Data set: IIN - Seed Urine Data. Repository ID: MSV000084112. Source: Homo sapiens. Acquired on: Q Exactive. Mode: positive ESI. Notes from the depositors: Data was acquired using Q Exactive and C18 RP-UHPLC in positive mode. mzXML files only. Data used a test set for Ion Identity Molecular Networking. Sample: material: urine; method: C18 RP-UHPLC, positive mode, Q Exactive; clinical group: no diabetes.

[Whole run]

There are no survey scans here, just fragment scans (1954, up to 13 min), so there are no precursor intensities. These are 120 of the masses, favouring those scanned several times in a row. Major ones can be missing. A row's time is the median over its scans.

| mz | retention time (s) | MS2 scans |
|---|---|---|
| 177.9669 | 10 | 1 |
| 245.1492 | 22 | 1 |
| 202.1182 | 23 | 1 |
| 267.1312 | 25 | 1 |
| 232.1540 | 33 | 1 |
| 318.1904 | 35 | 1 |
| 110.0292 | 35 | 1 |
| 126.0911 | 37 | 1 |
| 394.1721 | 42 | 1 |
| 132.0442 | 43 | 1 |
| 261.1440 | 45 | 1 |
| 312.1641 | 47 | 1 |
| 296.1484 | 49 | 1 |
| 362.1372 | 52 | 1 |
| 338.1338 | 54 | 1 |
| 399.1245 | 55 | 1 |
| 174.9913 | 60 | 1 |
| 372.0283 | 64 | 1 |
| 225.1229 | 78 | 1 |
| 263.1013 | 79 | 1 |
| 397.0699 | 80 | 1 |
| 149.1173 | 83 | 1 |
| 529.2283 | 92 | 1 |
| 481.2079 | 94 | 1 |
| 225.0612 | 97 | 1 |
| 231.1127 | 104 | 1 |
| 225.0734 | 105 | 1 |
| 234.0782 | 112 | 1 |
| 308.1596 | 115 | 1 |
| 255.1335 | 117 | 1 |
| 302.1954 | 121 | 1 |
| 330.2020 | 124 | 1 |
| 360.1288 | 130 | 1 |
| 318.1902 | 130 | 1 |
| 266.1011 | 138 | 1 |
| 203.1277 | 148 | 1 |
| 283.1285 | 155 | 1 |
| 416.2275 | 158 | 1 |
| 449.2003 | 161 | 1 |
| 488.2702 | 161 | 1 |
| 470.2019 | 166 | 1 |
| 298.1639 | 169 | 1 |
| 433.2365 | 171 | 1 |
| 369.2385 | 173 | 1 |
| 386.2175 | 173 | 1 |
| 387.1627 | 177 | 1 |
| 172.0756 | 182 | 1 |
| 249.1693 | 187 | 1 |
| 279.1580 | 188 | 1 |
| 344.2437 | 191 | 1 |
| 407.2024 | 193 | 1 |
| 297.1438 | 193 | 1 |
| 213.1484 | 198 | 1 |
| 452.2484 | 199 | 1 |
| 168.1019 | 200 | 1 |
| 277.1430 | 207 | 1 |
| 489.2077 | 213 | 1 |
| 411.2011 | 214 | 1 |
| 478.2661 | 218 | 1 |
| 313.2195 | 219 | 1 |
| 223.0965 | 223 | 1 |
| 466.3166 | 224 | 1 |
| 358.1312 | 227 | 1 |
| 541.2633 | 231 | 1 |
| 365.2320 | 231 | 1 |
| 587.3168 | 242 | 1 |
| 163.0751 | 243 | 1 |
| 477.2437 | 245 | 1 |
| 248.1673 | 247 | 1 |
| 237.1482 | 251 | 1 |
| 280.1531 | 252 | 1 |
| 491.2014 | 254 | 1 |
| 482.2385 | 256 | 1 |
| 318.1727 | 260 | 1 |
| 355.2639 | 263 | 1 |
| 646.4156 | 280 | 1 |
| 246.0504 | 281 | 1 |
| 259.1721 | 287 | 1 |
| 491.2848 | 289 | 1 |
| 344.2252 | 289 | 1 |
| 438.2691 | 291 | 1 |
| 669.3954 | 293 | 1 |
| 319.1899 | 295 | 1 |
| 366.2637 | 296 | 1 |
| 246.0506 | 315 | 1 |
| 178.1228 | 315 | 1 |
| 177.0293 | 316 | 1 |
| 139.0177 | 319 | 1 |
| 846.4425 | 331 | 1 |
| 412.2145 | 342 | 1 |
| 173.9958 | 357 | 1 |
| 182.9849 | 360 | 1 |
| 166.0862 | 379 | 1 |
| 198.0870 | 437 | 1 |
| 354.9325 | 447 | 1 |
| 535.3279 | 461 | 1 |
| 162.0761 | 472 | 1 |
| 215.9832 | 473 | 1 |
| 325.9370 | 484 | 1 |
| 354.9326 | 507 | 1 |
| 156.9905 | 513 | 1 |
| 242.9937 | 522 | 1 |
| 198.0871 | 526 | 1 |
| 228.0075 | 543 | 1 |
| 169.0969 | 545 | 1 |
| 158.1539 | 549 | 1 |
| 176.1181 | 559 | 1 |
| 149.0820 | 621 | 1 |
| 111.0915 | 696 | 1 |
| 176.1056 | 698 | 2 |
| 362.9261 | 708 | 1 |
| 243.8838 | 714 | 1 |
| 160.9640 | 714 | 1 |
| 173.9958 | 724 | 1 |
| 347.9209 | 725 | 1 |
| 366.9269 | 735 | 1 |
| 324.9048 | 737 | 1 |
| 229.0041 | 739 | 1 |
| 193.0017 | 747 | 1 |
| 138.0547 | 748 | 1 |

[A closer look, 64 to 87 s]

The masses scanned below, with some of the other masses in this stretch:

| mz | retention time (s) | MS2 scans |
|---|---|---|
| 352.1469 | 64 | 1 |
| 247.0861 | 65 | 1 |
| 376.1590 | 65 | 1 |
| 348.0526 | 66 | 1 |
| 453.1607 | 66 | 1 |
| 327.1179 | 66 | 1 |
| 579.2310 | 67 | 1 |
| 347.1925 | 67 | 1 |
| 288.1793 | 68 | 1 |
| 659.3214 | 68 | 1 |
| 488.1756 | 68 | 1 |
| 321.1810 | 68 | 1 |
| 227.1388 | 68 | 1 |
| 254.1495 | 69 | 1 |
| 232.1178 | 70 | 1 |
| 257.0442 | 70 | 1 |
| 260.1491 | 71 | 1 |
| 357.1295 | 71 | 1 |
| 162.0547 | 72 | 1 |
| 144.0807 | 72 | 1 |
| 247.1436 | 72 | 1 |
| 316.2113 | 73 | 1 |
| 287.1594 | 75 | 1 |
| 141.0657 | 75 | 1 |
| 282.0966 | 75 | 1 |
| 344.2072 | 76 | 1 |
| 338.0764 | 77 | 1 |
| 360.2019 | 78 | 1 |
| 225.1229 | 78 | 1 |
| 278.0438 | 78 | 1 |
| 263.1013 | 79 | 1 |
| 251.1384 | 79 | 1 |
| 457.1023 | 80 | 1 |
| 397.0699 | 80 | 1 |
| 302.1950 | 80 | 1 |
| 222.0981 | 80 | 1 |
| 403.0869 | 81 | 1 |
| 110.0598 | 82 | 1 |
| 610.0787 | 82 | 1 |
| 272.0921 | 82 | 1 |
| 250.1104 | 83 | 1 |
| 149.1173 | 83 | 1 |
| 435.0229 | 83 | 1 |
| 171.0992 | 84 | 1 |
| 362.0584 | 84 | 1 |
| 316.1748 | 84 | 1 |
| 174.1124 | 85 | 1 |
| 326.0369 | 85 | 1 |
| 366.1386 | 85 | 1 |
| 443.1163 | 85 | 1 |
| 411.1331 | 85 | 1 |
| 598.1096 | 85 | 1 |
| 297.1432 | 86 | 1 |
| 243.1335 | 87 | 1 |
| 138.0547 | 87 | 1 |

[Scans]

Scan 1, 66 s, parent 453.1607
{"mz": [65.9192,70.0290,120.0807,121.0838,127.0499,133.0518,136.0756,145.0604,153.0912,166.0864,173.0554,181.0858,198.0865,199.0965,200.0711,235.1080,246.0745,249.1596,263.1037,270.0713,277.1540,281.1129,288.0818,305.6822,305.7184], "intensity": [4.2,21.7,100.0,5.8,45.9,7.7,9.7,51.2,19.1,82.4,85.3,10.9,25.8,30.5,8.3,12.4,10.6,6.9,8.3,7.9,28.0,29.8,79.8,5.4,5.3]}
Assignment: C19H25N4O9+; most likely C19H24N4O9 as [M+H]+. No structure assigned.
Possible structures for C19H24N4O9 [M+H]+ (probability):
NCC(=O)NC(CC(=O)O)C(=O)NC(CC(=O)O)C(=O)NC(Cc1ccccc1)C(=O)O (in silico): 7%
NC(CC(=O)O)C(=O)NCC(=O)NC(CC(=O)O)C(=O)NC(Cc1ccccc1)C(=O)O (in silico): 4%
something else: 89%

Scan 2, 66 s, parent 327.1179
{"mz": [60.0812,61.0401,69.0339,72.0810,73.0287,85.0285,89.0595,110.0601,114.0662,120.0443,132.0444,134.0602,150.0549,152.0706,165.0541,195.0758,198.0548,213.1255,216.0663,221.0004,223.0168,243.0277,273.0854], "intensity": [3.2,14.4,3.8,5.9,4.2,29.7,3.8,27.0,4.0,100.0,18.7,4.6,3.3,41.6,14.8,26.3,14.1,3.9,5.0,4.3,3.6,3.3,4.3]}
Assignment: C14H19N2O7+; most likely C14H18N2O7 as [M+H]+. No structure assigned.

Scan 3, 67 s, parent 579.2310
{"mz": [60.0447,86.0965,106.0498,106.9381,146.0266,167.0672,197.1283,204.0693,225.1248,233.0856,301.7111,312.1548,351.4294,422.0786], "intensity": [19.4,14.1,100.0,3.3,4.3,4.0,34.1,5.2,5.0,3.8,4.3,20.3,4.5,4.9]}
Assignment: Best formula C32H32F2N2O6 as [M+H]+; not identified further.

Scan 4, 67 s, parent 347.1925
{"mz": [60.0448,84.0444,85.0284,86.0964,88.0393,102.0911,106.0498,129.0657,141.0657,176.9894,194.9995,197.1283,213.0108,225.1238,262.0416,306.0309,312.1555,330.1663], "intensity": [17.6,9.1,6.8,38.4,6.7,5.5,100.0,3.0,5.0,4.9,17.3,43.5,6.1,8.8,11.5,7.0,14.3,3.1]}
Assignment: C14H27N4O6+; most likely C14H23N3O6 as [M+NH4]+. No structure assigned.
Possible structures (probability):
Gln-Ile-Ser, CCC(C)C(NC(=O)C(N)CCC(N)=O)C(=O)NC(CO)C(=O)O as [M+H]+: 5%
Gln-Leu-Ser, CC(C)CC(NC(=O)C(N)CCC(N)=O)C(=O)NC(CO)C(=O)O as [M+H]+: 5%
CC(C)CC(NC(=O)C1CCC(=O)N1)C(=O)NC(CO)C(=O)O as [M+NH4]+ (in silico): 4%
something else: 86%

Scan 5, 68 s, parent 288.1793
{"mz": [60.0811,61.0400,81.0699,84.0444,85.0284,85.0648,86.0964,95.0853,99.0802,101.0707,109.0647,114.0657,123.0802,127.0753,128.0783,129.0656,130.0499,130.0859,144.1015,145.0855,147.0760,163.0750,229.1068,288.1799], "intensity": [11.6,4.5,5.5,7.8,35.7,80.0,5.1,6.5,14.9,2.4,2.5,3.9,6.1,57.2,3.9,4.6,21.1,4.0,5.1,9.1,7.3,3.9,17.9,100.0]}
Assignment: acylcarnitine; CAR 7:1;O; C14H25NO5; [M+H]+.

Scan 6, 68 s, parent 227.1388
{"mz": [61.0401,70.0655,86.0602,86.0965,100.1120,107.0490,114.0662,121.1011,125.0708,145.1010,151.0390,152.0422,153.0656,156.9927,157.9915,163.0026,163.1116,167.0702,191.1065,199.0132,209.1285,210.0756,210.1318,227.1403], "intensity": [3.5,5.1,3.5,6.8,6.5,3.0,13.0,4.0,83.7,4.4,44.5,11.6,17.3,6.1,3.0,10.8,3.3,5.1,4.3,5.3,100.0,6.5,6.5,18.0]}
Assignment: C11H19N2O3+; most likely C11H18N2O3 as [M+H]+. No structure assigned.
Possible structures for C11H18N2O3 [M+H]+ (probability):
cyclo(2-Hydroxy-Pro-Leu), CC(C)CC1NC(=O)C2(O)CCCN2C1=O: 7%
Cyclo-(L-Pro-4-OH-Leu), CC(C)(O)CC1NC(=O)C2CCCN2C1=O: 6%
something else: 87%

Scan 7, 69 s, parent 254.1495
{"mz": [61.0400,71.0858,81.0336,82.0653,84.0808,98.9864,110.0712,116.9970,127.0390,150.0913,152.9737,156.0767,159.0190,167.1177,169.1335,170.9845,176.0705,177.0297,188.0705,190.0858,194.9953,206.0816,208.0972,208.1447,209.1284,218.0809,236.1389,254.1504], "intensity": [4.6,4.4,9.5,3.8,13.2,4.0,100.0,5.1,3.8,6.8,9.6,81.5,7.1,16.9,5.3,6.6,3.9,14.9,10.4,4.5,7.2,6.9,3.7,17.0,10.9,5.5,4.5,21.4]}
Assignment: [M+H]+ of C12H19N3O3; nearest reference O=C(CCCCC)NC(Cc1c[nH]cn1)C(=O)O, or a close isomer.

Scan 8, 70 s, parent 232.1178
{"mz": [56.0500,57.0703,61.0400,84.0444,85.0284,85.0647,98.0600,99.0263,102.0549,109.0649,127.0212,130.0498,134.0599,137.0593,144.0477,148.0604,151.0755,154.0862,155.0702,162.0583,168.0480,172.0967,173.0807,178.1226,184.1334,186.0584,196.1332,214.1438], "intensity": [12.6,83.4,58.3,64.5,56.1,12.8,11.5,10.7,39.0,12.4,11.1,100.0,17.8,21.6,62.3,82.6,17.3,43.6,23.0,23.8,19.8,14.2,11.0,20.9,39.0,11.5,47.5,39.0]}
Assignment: C10H18NO5+; most likely C10H17NO5 as [M+H]+. No structure assigned. Class: Carboxylic acids and derivatives.
Possible structures for C10H17NO5 [M+H]+ (probability):
CC(C)CC(=O)NC(CCC(=O)O)C(=O)O: 19%
2-(2-methylbutanoylamino)pentanedioic acid, CCC(C)C(=O)NC(CCC(=O)O)C(=O)O: 10%
something else: 71%

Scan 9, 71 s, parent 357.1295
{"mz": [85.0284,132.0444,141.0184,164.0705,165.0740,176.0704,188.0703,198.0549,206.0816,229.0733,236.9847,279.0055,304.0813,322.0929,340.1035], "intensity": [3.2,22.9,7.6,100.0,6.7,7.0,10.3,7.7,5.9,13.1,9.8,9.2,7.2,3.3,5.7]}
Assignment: C15H21N2O8+; most likely C15H17NO8 as [M+NH4]+. No structure assigned.
Possible structures for C15H17NO8 [M+NH4]+ (probability):
6-Hydroxy-5-methoxyindole glucuronide, COc1cc2cc[nH]c2cc1OC1OC(C(=O)O)C(O)C(O)C1O: 10%
5-Hydroxy-6-methoxyindole glucuronide, COc1cc2[nH]ccc2cc1OC1OC(C(=O)O)C(O)C(O)C1O: 4%
something else: 86%

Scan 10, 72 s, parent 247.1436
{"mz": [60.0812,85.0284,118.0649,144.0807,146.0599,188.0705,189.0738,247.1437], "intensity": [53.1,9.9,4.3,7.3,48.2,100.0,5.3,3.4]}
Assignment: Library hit: Hypaphorine; C14H18N2O2; [M+H]+; C[N+](C)(C)C(Cc1c[nH]c2ccccc12)C(=O)[O-]. Compound class: Organic acids and derivatives > Carboxylic acids and derivatives.

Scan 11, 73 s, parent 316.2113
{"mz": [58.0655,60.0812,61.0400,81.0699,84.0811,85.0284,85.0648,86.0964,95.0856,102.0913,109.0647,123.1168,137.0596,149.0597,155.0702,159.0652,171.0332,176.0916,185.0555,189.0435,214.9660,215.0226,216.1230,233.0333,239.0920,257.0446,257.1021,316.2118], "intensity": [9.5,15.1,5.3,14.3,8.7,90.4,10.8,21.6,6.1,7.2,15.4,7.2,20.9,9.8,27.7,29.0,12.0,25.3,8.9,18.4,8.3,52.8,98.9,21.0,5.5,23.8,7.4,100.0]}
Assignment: CAR 9:1;O, C16H29NO5, [M+H]+; acylcarnitine by its class-specific fragments.

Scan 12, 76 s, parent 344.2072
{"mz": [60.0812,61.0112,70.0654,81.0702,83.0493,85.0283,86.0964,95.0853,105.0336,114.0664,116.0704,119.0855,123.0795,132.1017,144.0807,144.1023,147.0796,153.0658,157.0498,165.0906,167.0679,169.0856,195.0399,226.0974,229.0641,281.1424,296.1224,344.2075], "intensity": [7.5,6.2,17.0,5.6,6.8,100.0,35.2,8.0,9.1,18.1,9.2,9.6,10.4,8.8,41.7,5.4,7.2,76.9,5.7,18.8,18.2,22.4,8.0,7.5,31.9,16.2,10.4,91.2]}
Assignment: Lipid: CAR 10:2;O2 (C17H29NO6, [M+H]+).

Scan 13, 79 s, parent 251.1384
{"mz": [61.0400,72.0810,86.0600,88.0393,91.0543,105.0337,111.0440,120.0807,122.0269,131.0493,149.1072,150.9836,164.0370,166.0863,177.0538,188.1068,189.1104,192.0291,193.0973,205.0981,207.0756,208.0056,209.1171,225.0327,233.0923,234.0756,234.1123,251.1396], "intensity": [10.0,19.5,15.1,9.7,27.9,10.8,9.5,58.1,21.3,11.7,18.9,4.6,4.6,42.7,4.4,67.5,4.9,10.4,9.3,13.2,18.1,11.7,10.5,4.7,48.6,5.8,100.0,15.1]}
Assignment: C13H19N2O3+; most likely C13H18N2O3 as [M+H]+. No structure assigned.
Possible structures for C13H18N2O3 [M+H]+ (probability):
2-(4-aminobutanoylamino)-3-phenylpropanoic acid, NCCCC(=O)NC(Cc1ccccc1)C(=O)O (in silico): 19%
something else: 81%

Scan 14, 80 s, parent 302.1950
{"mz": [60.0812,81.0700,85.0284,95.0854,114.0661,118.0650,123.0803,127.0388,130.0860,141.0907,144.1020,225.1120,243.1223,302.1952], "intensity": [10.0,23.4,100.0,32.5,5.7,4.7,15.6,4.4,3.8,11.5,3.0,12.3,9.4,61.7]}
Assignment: acylcarnitine; CAR 8:1;O; C15H27NO5; [M+H]+.

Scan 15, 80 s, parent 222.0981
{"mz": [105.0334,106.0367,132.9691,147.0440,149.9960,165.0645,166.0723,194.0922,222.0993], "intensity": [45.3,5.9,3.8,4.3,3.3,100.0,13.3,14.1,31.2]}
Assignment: Ion formula C9H12N5O2+; adduct and structure open. Class: Pteridines and derivatives.

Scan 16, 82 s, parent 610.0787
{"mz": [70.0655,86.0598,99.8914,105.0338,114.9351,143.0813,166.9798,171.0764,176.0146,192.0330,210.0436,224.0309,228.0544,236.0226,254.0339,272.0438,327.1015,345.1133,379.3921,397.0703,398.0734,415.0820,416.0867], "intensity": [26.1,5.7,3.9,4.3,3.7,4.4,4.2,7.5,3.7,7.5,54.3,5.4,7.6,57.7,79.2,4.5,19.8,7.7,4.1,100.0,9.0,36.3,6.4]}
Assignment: By mass alone: 171.0764 C7H11N2O3+, 86.0598 C4H8NO+, 70.0655 C4H8N+.

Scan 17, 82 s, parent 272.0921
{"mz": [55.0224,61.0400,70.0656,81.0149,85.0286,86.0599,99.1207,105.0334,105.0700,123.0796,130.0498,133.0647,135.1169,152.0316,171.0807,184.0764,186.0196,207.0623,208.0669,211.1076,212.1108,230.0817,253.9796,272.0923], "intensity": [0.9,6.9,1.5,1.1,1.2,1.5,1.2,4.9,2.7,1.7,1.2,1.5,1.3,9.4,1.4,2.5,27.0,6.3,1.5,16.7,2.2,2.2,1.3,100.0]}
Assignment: C10H19NNaO4S+; most likely C10H19NO4S as [M+Na]+. No structure assigned. Class: Carboxylic acids and derivatives.
Possible structures for C10H19NO4S [M+Na]+ (probability):
N-acetylfelinine*, CC(=O)NC(CSC(C)(C)CCO)C(=O)O: 38%
something else: 62%

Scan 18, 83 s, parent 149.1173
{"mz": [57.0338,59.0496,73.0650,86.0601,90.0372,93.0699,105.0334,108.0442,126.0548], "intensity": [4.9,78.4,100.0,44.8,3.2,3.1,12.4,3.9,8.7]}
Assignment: C7H17O3+; most likely C7H16O3 as [M+H]+. No structure assigned. Class: Organooxygen compounds.

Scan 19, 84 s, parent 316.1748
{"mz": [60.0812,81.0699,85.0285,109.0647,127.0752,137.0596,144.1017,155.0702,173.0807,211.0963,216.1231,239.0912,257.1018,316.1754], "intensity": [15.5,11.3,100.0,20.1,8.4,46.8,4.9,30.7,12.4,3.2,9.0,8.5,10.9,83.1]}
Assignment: acylcarnitine; CAR 8:2;O2; C15H25NO6; [M+H]+.

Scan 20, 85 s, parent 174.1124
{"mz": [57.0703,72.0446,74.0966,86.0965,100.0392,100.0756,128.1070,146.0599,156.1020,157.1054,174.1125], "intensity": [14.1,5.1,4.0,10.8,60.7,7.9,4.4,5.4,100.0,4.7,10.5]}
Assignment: C8H16NO3+; most likely C8H15NO3 as [M+H]+. No structure assigned.
Possible structures for C8H15NO3 [M+H]+ (probability):
4-(butylamino)-4-oxobutanoic acid, CCCCNC(=O)CCC(=O)O: 10%
something else: 90%

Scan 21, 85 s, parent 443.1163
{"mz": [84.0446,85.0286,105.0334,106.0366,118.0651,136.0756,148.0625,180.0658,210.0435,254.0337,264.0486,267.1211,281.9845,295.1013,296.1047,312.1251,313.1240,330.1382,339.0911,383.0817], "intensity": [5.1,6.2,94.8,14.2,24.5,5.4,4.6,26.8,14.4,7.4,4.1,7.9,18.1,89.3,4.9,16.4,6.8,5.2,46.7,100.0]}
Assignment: By mass alone: 136.0756 C8H10NO+, 118.0651 C8H8N+, 85.0286 C4H5O2+, 84.0446 C4H6NO+.

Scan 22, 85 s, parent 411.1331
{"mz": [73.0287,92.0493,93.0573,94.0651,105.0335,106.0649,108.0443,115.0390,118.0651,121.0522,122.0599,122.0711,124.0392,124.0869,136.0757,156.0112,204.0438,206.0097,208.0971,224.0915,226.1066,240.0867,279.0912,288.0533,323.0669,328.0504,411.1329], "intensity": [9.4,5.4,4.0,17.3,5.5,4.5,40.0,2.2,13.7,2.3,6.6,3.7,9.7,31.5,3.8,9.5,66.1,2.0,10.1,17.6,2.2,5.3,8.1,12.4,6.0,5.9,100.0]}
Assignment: C17H23N4O6S+; most likely C17H22N4O6S as [M+H]+. No structure assigned. Class: Benzene and substituted derivatives.
Possible structures for C17H22N4O6S [M+H]+ (probability):
Cc1cc(C)nc(NS(=O)(=O)c2ccc(NC3OCC(O)C(O)C3O)cc2)n1 (in silico): 22%
something else: 78%

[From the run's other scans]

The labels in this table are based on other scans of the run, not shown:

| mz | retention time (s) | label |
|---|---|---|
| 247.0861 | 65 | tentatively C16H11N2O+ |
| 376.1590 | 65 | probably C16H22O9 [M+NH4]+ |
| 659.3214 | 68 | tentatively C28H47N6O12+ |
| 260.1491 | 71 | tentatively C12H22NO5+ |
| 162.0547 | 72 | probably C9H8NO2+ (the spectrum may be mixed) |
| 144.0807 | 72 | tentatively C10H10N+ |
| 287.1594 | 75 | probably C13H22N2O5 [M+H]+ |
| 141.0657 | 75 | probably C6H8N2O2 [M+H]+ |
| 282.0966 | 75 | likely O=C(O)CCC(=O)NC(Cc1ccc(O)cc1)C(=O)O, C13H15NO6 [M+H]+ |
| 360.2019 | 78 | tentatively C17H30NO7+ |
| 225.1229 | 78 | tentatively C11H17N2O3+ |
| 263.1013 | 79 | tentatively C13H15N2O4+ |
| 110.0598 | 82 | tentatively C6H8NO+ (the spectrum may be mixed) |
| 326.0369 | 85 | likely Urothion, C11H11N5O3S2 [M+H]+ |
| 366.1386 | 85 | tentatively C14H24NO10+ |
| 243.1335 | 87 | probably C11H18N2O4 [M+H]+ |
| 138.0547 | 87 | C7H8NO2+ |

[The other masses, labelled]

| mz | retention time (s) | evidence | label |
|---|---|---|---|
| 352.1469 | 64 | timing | probably [M+Na]+ of the molecule that gives 347.1925 (C14H23N3O6) |
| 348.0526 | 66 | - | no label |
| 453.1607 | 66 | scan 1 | probably C19H24N4O9 [M+H]+ |
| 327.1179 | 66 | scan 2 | probably C14H18N2O7 [M+H]+ |
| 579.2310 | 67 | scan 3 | probably C32H32F2N2O6 [M+H]+ |
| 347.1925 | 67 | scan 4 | probably C14H23N3O6 [M+NH4]+ |
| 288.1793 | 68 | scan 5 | CAR 7:1;O, C14H25NO5 [M+H]+ |
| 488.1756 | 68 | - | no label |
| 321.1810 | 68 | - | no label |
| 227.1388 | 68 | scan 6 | probably C11H18N2O3 [M+H]+ |
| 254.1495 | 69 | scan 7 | tentatively CCCCCC(=O)NC(Cc1c[nH]cn1)C(=O)O or an isomer, C12H19N3O3 [M+H]+ |
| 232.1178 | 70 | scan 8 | probably C10H17NO5 [M+H]+ |
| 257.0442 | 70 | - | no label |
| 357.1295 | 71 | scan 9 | probably C15H17NO8 [M+NH4]+ |
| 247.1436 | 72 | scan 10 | putatively Hypaphorine, C14H18N2O2 [M+H]+ |
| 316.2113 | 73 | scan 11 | CAR 9:1;O, C16H29NO5 [M+H]+ |
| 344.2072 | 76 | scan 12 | CAR 10:2;O2, C17H29NO6 [M+H]+ |
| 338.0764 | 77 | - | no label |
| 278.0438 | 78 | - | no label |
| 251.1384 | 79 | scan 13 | probably C13H18N2O3 [M+H]+ |
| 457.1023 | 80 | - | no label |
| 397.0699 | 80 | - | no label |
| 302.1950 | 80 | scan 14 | CAR 8:1;O, C15H27NO5 [M+H]+ |
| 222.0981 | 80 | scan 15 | C9H12N5O2+ |
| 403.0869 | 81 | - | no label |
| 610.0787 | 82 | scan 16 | no label |
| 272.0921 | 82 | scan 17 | probably C10H19NO4S [M+Na]+ |
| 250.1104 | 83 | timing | probably [M+H]+ of the molecule that gives 272.0921 (C10H19NO4S) |
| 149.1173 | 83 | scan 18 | probably C7H16O3 [M+H]+ |
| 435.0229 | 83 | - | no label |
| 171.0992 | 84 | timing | probably [M+Na]+ of the molecule that gives 149.1173 (C7H16O3) |
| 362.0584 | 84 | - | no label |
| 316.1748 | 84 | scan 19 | CAR 8:2;O2, C15H25NO6 [M+H]+ |
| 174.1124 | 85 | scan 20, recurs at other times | probably C8H15NO3 [M+H]+ (perhaps background, or a peak's tail) |
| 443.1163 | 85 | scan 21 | no label |
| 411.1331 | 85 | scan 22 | probably C17H22N4O6S [M+H]+ |
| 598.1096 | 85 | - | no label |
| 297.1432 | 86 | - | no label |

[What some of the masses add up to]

- At 67 s, 2 masses probably come from one molecule, C14H23N3O6: 347.1925 [M+NH4]+ and 352.1469 [M+Na]+.
- At 82 s, 2 masses probably come from one molecule, C10H19NO4S: 272.0921 [M+Na]+ and 250.1104 [M+H]+.
- At 83 s, 2 masses probably come from one molecule, C7H16O3: 149.1173 [M+H]+ and 171.0992 [M+Na]+.